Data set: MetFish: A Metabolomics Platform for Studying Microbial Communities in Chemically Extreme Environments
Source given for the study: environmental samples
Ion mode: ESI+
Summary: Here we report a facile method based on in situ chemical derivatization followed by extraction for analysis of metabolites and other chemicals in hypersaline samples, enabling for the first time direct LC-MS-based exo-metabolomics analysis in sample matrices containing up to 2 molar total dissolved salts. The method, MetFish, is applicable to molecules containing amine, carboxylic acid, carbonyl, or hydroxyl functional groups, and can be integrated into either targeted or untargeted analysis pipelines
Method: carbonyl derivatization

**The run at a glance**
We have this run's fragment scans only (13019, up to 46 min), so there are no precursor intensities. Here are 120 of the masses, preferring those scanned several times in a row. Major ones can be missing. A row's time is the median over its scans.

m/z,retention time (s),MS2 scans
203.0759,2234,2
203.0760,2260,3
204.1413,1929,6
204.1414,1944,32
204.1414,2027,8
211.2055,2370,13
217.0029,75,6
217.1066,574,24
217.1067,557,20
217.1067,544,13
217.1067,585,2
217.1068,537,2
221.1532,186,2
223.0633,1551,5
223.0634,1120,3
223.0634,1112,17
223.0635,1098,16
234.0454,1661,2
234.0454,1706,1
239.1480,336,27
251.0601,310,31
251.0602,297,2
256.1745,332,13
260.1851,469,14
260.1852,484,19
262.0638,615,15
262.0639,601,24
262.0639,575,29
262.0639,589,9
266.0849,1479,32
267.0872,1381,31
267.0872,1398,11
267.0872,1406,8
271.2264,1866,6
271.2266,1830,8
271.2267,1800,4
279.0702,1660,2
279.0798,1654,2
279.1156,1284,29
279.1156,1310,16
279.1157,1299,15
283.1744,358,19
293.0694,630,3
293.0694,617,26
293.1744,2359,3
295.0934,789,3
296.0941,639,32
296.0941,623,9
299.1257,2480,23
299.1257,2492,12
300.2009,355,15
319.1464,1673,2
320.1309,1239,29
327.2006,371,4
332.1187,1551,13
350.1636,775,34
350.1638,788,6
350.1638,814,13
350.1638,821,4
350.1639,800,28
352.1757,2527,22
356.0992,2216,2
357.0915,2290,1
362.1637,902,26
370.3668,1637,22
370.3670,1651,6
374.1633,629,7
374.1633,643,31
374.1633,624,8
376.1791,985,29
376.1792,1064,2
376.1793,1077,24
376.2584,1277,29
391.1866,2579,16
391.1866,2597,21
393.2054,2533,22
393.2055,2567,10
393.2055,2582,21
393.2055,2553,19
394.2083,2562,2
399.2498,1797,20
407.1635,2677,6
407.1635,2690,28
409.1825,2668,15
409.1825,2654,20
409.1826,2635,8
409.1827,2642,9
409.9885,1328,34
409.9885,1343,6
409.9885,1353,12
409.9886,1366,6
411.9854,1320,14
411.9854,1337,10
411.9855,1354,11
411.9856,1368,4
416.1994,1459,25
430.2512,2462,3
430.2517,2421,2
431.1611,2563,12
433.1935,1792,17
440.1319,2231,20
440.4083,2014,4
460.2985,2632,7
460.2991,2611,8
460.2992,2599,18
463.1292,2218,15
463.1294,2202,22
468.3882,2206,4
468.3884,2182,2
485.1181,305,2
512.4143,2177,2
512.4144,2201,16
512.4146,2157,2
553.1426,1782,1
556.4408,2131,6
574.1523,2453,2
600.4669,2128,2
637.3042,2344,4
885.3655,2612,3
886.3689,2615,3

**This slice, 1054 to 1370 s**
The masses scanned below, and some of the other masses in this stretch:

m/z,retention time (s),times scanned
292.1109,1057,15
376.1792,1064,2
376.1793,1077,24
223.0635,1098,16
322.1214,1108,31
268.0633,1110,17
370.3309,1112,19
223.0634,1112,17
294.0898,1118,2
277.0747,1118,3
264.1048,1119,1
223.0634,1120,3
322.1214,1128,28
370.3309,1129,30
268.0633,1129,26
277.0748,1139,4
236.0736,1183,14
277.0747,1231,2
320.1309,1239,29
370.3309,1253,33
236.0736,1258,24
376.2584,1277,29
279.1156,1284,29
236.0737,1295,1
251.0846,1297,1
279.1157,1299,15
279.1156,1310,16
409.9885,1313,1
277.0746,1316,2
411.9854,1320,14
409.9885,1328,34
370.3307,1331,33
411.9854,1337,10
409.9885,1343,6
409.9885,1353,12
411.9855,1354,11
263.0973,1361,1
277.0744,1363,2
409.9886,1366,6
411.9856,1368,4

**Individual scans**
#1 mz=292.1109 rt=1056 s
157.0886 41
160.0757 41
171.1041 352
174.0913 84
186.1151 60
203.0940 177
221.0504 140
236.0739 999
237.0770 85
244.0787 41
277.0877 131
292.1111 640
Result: Tentatively CC=NNS(=O)(=O)c1cccc2c(N(C)C)cccc12 (C14H17N3O2S, [M+H]+).
Annotated peaks:
m/z 160.0757 C10H10NO+
m/z 174.0913 C11H12NO+
m/z 203.0940 C12H13NO2+•
m/z 221.0504 C11H11NO2S+•
m/z 236.0739 C12H14NO2S+ loss of C2H4N2
m/z 277.0877 C13H15N3O2S+•
m/z 292.1111 C14H18N3O2S+ (precursor)
Chance of each structure for C14H17N3O2S [M+H]+:
57% CC=NNS(=O)(=O)c1cccc2c(N(C)C)cccc12
43% something else

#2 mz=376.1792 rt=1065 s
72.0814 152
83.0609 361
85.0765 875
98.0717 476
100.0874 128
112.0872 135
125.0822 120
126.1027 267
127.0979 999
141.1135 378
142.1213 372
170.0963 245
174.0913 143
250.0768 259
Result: Small ions: 170.0963 C12H12N+, 141.1135 C6H13N4+, 127.0979 C5H11N4+, 126.1027 C6H12N3+, 125.0822 C5H9N4+, 112.0872 C5H10N3+, 100.0874 C4H10N3+, 98.0717 C4H8N3+, 85.0765 C4H9N2+, 83.0609 C4H7N2+, 72.0814 C4H10N+. Ranked ion formulas (unconfirmed): C18H26N5O2S+ 0.23. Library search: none.

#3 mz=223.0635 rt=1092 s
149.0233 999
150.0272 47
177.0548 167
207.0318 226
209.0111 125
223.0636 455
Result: Probably not a sample metabolite as such: calcium adduct ion, CaC10H15O3+.

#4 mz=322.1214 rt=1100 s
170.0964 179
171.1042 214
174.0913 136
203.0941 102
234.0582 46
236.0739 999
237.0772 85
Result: Ion formula probably C15H20N3O3S+. Likely class: Naphthalenes.
Annotated peaks:
m/z 170.0964 C12H12N+
m/z 174.0913 C11H12NO+
m/z 203.0941 C12H13NO2+•
m/z 234.0582 C12H12NO2S+ loss of C3H8N2O
m/z 236.0739 C12H14NO2S+ loss of C3H6N2O

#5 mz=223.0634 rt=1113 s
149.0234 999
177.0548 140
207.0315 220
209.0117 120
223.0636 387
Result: Probably not a sample metabolite as such: calcium adduct ion, CaC10H15O3+.

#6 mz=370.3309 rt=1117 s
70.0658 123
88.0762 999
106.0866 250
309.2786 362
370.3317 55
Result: Level 3: C22H43NO3 | [M+H]+ | FA 18:1 amide of diethanolamine or isomer.
Annotated peaks:
m/z 70.0658 C4H8N+
m/z 88.0762 C4H10NO+
m/z 106.0866 C4H12NO2+
m/z 309.2786 C20H37O2+ loss of C2H7NO
m/z 370.3317 C22H44NO3+ (precursor)

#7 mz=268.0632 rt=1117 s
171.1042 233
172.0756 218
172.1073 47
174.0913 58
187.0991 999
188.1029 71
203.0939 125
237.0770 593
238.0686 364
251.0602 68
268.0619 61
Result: Ion C12H14NO4S+, likely [M+H]+ of C12H13NO4S; structure open. Likely class: Naphthalenes.
Annotated peaks:
m/z 172.0756 C11H10NO+ loss of CH4O3S
m/z 174.0913 C11H12NO+ loss of CH2O3S
m/z 187.0991 C12H13NO+•
m/z 203.0939 C12H13NO2+•
m/z 268.0619 C12H14NO4S+ (precursor)

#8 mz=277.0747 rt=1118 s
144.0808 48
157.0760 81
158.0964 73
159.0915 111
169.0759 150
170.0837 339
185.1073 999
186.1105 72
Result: Probably not a sample metabolite as such: calcium adduct ion, CaC14H13N4+.

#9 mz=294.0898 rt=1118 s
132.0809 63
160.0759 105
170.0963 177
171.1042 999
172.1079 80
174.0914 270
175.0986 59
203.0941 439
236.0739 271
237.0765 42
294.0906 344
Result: Ion C13H16N3O3S+, likely [M+H]+ of C13H15N3O3S; structure open.
Annotated peaks:
m/z 132.0809 C9H10N+
m/z 160.0759 C10H10NO+
m/z 170.0963 C12H12N+
m/z 174.0914 C11H12NO+
m/z 203.0941 C12H13NO2+•
m/z 236.0739 C12H14NO2S+ loss of CH2N2O
m/z 294.0906 C13H16N3O3S+ (precursor)
Chance of each structure for C13H15N3O3S [M+H]+:
13% CN(C)c1cccc2c(S(=O)(=O)NNC=O)cccc12 (in silico)
87% something else

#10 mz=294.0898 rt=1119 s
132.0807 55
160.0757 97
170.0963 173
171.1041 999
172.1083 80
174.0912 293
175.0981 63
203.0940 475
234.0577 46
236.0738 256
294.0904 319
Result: Ion C13H16N3O3S+, likely [M+H]+ of C13H15N3O3S; structure open.
Annotated peaks:
m/z 132.0807 C9H10N+
m/z 160.0757 C10H10NO+
m/z 170.0963 C12H12N+
m/z 174.0912 C11H12NO+
m/z 203.0940 C12H13NO2+•
m/z 236.0738 C12H14NO2S+ loss of CH2N2O
m/z 294.0904 C13H16N3O3S+ (precursor)
Chance of each structure for C13H15N3O3S [M+H]+:
13% CN(C)c1cccc2c(S(=O)(=O)NNC=O)cccc12 (in silico)
87% something else

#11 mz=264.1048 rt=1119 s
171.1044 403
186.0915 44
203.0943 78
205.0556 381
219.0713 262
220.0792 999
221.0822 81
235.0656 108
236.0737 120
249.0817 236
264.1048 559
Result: Ion C14H18NO2S+, likely [M+H]+ of C14H17NO2S; structure open.
Annotated peaks:
m/z 186.0915 C12H12NO+ loss of C2H6OS
m/z 205.0556 C11H11NOS+•
m/z 219.0713 C12H13NOS+•
m/z 220.0792 C12H14NOS+ loss of C2H4O
m/z 249.0817 C13H15NO2S+•
m/z 264.1048 C14H18NO2S+ (precursor)

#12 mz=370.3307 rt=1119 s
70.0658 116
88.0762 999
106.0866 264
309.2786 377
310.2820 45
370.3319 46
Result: Level 3: C22H43NO3 | [M+H]+ | FA 18:1 amide of diethanolamine or isomer.
Annotated peaks:
m/z 70.0658 C4H8N+
m/z 88.0762 C4H10NO+
m/z 106.0866 C4H12NO2+
m/z 309.2786 C20H37O2+ loss of C2H7NO
m/z 370.3319 C22H44NO3+ (precursor)

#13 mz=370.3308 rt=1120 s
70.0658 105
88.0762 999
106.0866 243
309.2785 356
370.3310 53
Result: Tentative: FA 18:1 amide of diethanolamine (C22H43NO3, [M+H]+). The chain is known only by its carbons and double bonds.
Annotated peaks:
m/z 70.0658 C4H8N+
m/z 88.0762 C4H10NO+
m/z 106.0866 C4H12NO2+
m/z 309.2785 C20H37O2+ loss of C2H7NO
m/z 370.3310 C22H44NO3+ (precursor)

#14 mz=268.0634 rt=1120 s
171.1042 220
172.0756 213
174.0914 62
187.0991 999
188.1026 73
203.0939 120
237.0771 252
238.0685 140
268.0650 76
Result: Ion C12H14NO4S+, likely [M+H]+ of C12H13NO4S; structure open.
Annotated peaks:
m/z 172.0756 C11H10NO+ loss of CH4O3S
m/z 174.0914 C11H12NO+ loss of CH2O3S
m/z 187.0991 C12H13NO+•
m/z 203.0939 C12H13NO2+•
m/z 268.0650 C12H14NO4S+ (precursor)

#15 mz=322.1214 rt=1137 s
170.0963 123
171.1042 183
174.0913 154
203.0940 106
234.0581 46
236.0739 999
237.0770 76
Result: Ion formula probably C15H20N3O3S+. Likely class: Naphthalenes.
Annotated peaks:
m/z 170.0963 C12H12N+
m/z 174.0913 C11H12NO+
m/z 203.0940 C12H13NO2+•
m/z 234.0581 C12H12NO2S+ loss of C3H8N2O
m/z 236.0739 C12H14NO2S+ loss of C3H6N2O

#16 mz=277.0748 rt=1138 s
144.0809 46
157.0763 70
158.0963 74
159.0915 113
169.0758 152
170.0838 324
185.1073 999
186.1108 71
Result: Probably not a sample metabolite as such: calcium adduct ion, CaC14H13N4+.

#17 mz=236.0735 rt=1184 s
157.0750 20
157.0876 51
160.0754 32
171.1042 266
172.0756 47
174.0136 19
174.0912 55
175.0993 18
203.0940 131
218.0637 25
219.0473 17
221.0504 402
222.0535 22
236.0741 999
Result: Tentatively 5-(dimethylamino)naphthalene-1-sulfinic acid, CN(C)c1cccc2c(S(=O)O)cccc12 (C12H13NO2S, [M+H]+).
Annotated peaks:
m/z 160.0754 C10H10NO+ loss of C2H4OS
m/z 172.0756 C11H10NO+ loss of CH4OS
m/z 174.0912 C11H12NO+ loss of CH2OS
m/z 203.0940 C12H13NO2+•
m/z 218.0637 C12H12NOS+ loss of H2O
m/z 219.0473 C12H11O2S+ loss of NH3
m/z 221.0504 C11H11NO2S+•
m/z 236.0741 C12H14NO2S+ (precursor)
Chance of each structure for C12H13NO2S [M+H]+:
54% 5-(dimethylamino)naphthalene-1-sulfinic acid, CN(C)c1cccc2c(S(=O)O)cccc12
46% something else

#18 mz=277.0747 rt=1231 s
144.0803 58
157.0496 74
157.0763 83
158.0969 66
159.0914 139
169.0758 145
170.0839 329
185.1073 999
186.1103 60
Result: Probably not a sample metabolite as such: calcium adduct ion, CaC14H13N4+.

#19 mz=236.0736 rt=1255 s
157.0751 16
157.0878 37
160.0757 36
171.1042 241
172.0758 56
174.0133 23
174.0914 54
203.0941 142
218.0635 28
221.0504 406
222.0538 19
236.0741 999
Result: Tentatively 5-(dimethylamino)naphthalene-1-sulfinic acid, CN(C)c1cccc2c(S(=O)O)cccc12 (C12H13NO2S, [M+H]+).
Annotated peaks:
m/z 160.0757 C10H10NO+ loss of C2H4OS
m/z 172.0758 C11H10NO+ loss of CH4OS
m/z 174.0914 C11H12NO+ loss of CH2OS
m/z 203.0941 C12H13NO2+•
m/z 218.0635 C12H12NOS+ loss of H2O
m/z 221.0504 C11H11NO2S+•
m/z 236.0741 C12H14NO2S+ (precursor)
Chance of each structure for C12H13NO2S [M+H]+:
54% 5-(dimethylamino)naphthalene-1-sulfinic acid, CN(C)c1cccc2c(S(=O)O)cccc12
46% something else

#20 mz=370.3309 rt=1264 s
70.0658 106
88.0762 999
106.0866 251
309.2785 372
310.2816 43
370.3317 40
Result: Probably FA 18:1 amide of diethanolamine, C22H43NO3, as [M+H]+.
Annotated peaks:
m/z 70.0658 C4H8N+
m/z 88.0762 C4H10NO+
m/z 106.0866 C4H12NO2+
m/z 309.2785 C20H37O2+ loss of C2H7NO
m/z 370.3317 C22H44NO3+ (precursor)

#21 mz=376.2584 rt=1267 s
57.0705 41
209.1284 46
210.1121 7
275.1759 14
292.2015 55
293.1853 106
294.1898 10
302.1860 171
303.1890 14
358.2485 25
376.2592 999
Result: Likely CC(C)(C)C(=O)Nc1cc(NC(=O)C(C)(C)C)cc(NC(=O)C(C)(C)C)c1 (C21H33N3O3, [M+H]+).
Annotated peaks:
m/z 57.0705 C4H9+ (piece *C(C)(C)C)
m/z 209.1284 C11H17N2O2+
m/z 275.1759 C16H23N2O2+ (piece *c1cc(NC(=O)C(C)(C)C)cc(NC(=O)C(C)(C)C)c1)
m/z 302.1860 C17H24N3O2+ loss of C4H10O
m/z 376.2592 C21H34N3O3+ (precursor)
Chance of each structure for C21H33N3O3 [M+H]+:
76% CC(C)(C)C(=O)Nc1cc(NC(=O)C(C)(C)C)cc(NC(=O)C(C)(C)C)c1
24% something else

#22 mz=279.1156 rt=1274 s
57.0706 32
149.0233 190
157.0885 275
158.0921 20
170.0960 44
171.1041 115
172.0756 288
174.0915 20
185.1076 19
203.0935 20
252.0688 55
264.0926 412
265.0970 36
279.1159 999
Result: [M+H]+ of C14H18N2O2S; a weak lead is 5-(dimethylamino)-N,N-dimethylnaphthalene-1-sulfonamide, CN(C)c1cccc2c(S(=O)(=O)N(C)C)cccc12 or something close to it.
Annotated peaks:
m/z 57.0706 C4H9+
m/z 157.0885 C11H11N+•
m/z 172.0756 C11H10NO+
m/z 174.0915 C11H12NO+
m/z 185.1076 C12H13N2+ loss of C2H6O2S
m/z 264.0926 C13H16N2O2S+•
m/z 279.1159 C14H19N2O2S+ (precursor)
Chance of each structure for C14H18N2O2S [M+H]+:
18% 5-(dimethylamino)-N,N-dimethylnaphthalene-1-sulfonamide, CN(C)c1cccc2c(S(=O)(=O)N(C)C)cccc12
18% 5-(dimethylamino)-N-ethylnaphthalene-1-sulfonamide, CCNS(=O)(=O)c1cccc2c(N(C)C)cccc12
64% something else

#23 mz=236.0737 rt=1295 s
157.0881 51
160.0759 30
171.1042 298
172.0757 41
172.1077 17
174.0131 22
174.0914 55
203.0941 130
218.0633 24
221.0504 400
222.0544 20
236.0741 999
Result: Tentatively 5-(dimethylamino)naphthalene-1-sulfinic acid, CN(C)c1cccc2c(S(=O)O)cccc12 (C12H13NO2S, [M+H]+). Likely class: Naphthalenes.
Annotated peaks:
m/z 160.0759 C10H10NO+ loss of C2H4OS
m/z 172.0757 C11H10NO+ loss of CH4OS
m/z 174.0914 C11H12NO+ loss of CH2OS
m/z 203.0941 C12H13NO2+•
m/z 218.0633 C12H12NOS+ loss of H2O
m/z 221.0504 C11H11NO2S+•
m/z 236.0741 C12H14NO2S+ (precursor)
Chance of each structure for C12H13NO2S [M+H]+:
54% 5-(dimethylamino)naphthalene-1-sulfinic acid, CN(C)c1cccc2c(S(=O)O)cccc12
46% something else

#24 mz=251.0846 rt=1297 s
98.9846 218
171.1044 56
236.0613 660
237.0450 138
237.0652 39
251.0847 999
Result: Composition C12H15N2O2S+; not identified further. Possibly formed in the source.
Annotated peaks:
m/z 236.0613 C11H12N2O2S+•
m/z 251.0847 C12H15N2O2S+ (precursor)

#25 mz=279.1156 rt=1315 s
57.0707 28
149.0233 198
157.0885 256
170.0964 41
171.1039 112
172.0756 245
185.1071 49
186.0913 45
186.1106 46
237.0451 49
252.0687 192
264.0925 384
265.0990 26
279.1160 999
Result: Ion C14H19N2O2S+, likely [M+H]+ of C14H18N2O2S; structure open. This scan alone may not settle the call.
Annotated peaks:
m/z 57.0707 C4H9+
m/z 157.0885 C11H11N+•
m/z 170.0964 C12H12N+
m/z 172.0756 C11H10NO+
m/z 185.1071 C12H13N2+ loss of C2H6O2S
m/z 186.0913 C12H12NO+ loss of C2H7NOS
m/z 264.0925 C13H16N2O2S+•
m/z 279.1160 C14H19N2O2S+ (precursor)
Chance of each structure for C14H18N2O2S [M+H]+:
19% 5-(dimethylamino)-N,N-dimethylnaphthalene-1-sulfonamide, CN(C)c1cccc2c(S(=O)(=O)N(C)C)cccc12
16% 5-(dimethylamino)-N-ethylnaphthalene-1-sulfonamide, CCNS(=O)(=O)c1cccc2c(N(C)C)cccc12
65% something else

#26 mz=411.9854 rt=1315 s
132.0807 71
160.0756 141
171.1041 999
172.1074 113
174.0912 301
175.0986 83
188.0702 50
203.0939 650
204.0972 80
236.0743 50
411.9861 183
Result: Ion formula probably C14H15Cl3N3O3S+. What was isolated is the M+2 isotope of that ion.

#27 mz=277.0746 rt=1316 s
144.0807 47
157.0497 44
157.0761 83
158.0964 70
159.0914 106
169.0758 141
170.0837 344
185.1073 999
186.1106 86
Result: Probably not a sample metabolite as such: calcium adduct ion, CaC14H13N4+.

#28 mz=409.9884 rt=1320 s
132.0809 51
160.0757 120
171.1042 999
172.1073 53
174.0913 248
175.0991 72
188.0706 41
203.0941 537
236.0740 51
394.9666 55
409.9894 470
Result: Ion C14H15Cl3N3O3S+, likely [M+H]+ of C14H14Cl3N3O3S; structure open.
Annotated peaks:
m/z 132.0809 C9H10N+
m/z 160.0757 C10H10NO+
m/z 174.0913 C11H12NO+
m/z 188.0706 C11H10NO2+
m/z 203.0941 C12H13NO2+•
m/z 409.9894 C14H15Cl3N3O3S+ (precursor)
Chance of each structure for C14H14Cl3N3O3S [M+H]+:
20% CN(C)c1cccc2c(S(=O)(=O)NNC(=O)C(Cl)(Cl)Cl)cccc12 (in silico)
80% something else

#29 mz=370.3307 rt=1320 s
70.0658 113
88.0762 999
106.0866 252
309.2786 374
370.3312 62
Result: Probably FA 18:1 amide of diethanolamine, C22H43NO3, as [M+H]+.
Annotated peaks:
m/z 70.0658 C4H8N+
m/z 88.0762 C4H10NO+
m/z 106.0866 C4H12NO2+
m/z 309.2786 C20H37O2+ loss of C2H7NO
m/z 370.3312 C22H44NO3+ (precursor)

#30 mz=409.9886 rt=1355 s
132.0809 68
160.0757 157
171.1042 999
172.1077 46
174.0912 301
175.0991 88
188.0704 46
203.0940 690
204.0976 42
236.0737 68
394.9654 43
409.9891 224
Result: Ion C14H15Cl3N3O3S+, likely [M+H]+ of C14H14Cl3N3O3S; structure open.
Annotated peaks:
m/z 132.0809 C9H10N+
m/z 160.0757 C10H10NO+
m/z 174.0912 C11H12NO+
m/z 188.0704 C11H10NO2+
m/z 203.0940 C12H13NO2+•
m/z 409.9891 C14H15Cl3N3O3S+ (precursor)
Chance of each structure for C14H14Cl3N3O3S [M+H]+:
20% CN(C)c1cccc2c(S(=O)(=O)NNC(=O)C(Cl)(Cl)Cl)cccc12 (in silico)
80% something else

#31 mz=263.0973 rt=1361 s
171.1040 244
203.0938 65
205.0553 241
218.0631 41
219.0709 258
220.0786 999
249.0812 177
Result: Probably not a sample metabolite as such: calcium adduct ion, CaC16H17N+.

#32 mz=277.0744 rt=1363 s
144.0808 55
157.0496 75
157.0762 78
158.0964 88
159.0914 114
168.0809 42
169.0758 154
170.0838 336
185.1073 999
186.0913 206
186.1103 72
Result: Probably not a sample metabolite as such: calcium adduct ion, CaC14H13N4+.

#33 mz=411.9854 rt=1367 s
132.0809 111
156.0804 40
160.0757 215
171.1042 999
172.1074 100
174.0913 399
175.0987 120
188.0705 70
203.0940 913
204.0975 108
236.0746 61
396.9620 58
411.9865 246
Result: Ion formula probably C14H15Cl3N3O3S+. What was isolated is the M+2 isotope of that ion.

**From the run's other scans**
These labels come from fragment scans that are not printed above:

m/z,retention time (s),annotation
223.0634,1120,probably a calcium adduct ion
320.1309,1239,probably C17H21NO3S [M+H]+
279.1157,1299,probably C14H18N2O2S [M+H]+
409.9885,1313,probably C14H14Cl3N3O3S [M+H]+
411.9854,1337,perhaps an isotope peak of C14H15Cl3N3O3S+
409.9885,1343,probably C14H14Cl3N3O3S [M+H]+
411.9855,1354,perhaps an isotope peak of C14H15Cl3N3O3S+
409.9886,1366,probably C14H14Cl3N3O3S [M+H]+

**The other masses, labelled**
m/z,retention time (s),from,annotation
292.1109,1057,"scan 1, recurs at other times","tentatively CC=NNS(=O)(=O)c1cccc2c(N(C)C)cccc12, C14H17N3O2S [M+H]+ (perhaps background, or a peak's tail)"
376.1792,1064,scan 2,unlabelled
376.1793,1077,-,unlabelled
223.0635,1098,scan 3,probably a calcium adduct ion
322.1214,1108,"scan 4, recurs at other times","tentatively C15H20N3O3S+ (perhaps background, or a peak's tail)"
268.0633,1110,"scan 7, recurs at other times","probably C12H13NO4S [M+H]+ (perhaps background, or a peak's tail)"
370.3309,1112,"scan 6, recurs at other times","tentatively FA 18:1 amide of diethanolamine or an isomer, C22H43NO3 [M+H]+, usually a lab contaminant (perhaps background, or a peak's tail)"
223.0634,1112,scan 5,probably a calcium adduct ion
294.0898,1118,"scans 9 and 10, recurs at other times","probably C13H15N3O3S [M+H]+ (perhaps background, or a peak's tail)"
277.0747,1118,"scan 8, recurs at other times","probably a calcium adduct ion (perhaps background, or a peak's tail)"
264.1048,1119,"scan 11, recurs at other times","probably C14H17NO2S [M+H]+ (perhaps background, or a peak's tail)"
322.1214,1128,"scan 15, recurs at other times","tentatively C15H20N3O3S+ (perhaps background, or a peak's tail)"
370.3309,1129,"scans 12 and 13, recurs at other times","tentatively FA 18:1 amide of diethanolamine or an isomer, C22H43NO3 [M+H]+, usually a lab contaminant (perhaps background, or a peak's tail)"
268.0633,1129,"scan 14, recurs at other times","probably C12H13NO4S [M+H]+ (perhaps background, or a peak's tail)"
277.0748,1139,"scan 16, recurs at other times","probably a calcium adduct ion (perhaps background, or a peak's tail)"
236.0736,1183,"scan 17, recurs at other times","tentatively 5-(dimethylamino)naphthalene-1-sulfinic acid, C12H13NO2S [M+H]+ (perhaps background, or a peak's tail)"
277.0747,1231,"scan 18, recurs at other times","probably a calcium adduct ion (perhaps background, or a peak's tail)"
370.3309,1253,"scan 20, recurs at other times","likely FA 18:1 amide of diethanolamine, C22H43NO3 [M+H]+, usually a lab contaminant (perhaps background, or a peak's tail)"
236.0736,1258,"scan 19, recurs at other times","tentatively 5-(dimethylamino)naphthalene-1-sulfinic acid, C12H13NO2S [M+H]+ (perhaps background, or a peak's tail)"
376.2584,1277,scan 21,"likely CC(C)(C)C(=O)Nc1cc(NC(=O)C(C)(C)C)cc(NC(=O)C(C)(C)C)c1, C21H33N3O3 [M+H]+, usually a lab contaminant"
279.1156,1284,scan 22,"tentatively 5-(dimethylamino)-N,N-dimethylnaphthalene-1-sulfonamide or an isomer, C14H18N2O2S [M+H]+"
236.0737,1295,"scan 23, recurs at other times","tentatively 5-(dimethylamino)naphthalene-1-sulfinic acid, C12H13NO2S [M+H]+ (perhaps background, or a peak's tail)"
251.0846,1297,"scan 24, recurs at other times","C12H15N2O2S+ (perhaps background, or a peak's tail)"
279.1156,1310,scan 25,probably C14H18N2O2S [M+H]+
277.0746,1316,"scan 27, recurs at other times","probably a calcium adduct ion (perhaps background, or a peak's tail)"
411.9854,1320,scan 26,perhaps an isotope peak of C14H15Cl3N3O3S+
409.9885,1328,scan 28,probably C14H14Cl3N3O3S [M+H]+
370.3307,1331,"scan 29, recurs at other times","likely FA 18:1 amide of diethanolamine, C22H43NO3 [M+H]+, usually a lab contaminant (perhaps background, or a peak's tail)"
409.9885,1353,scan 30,probably C14H14Cl3N3O3S [M+H]+
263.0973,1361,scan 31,probably a calcium adduct ion
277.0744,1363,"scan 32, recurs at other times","probably a calcium adduct ion (perhaps background, or a peak's tail)"
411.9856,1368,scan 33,perhaps an isotope peak of C14H15Cl3N3O3S+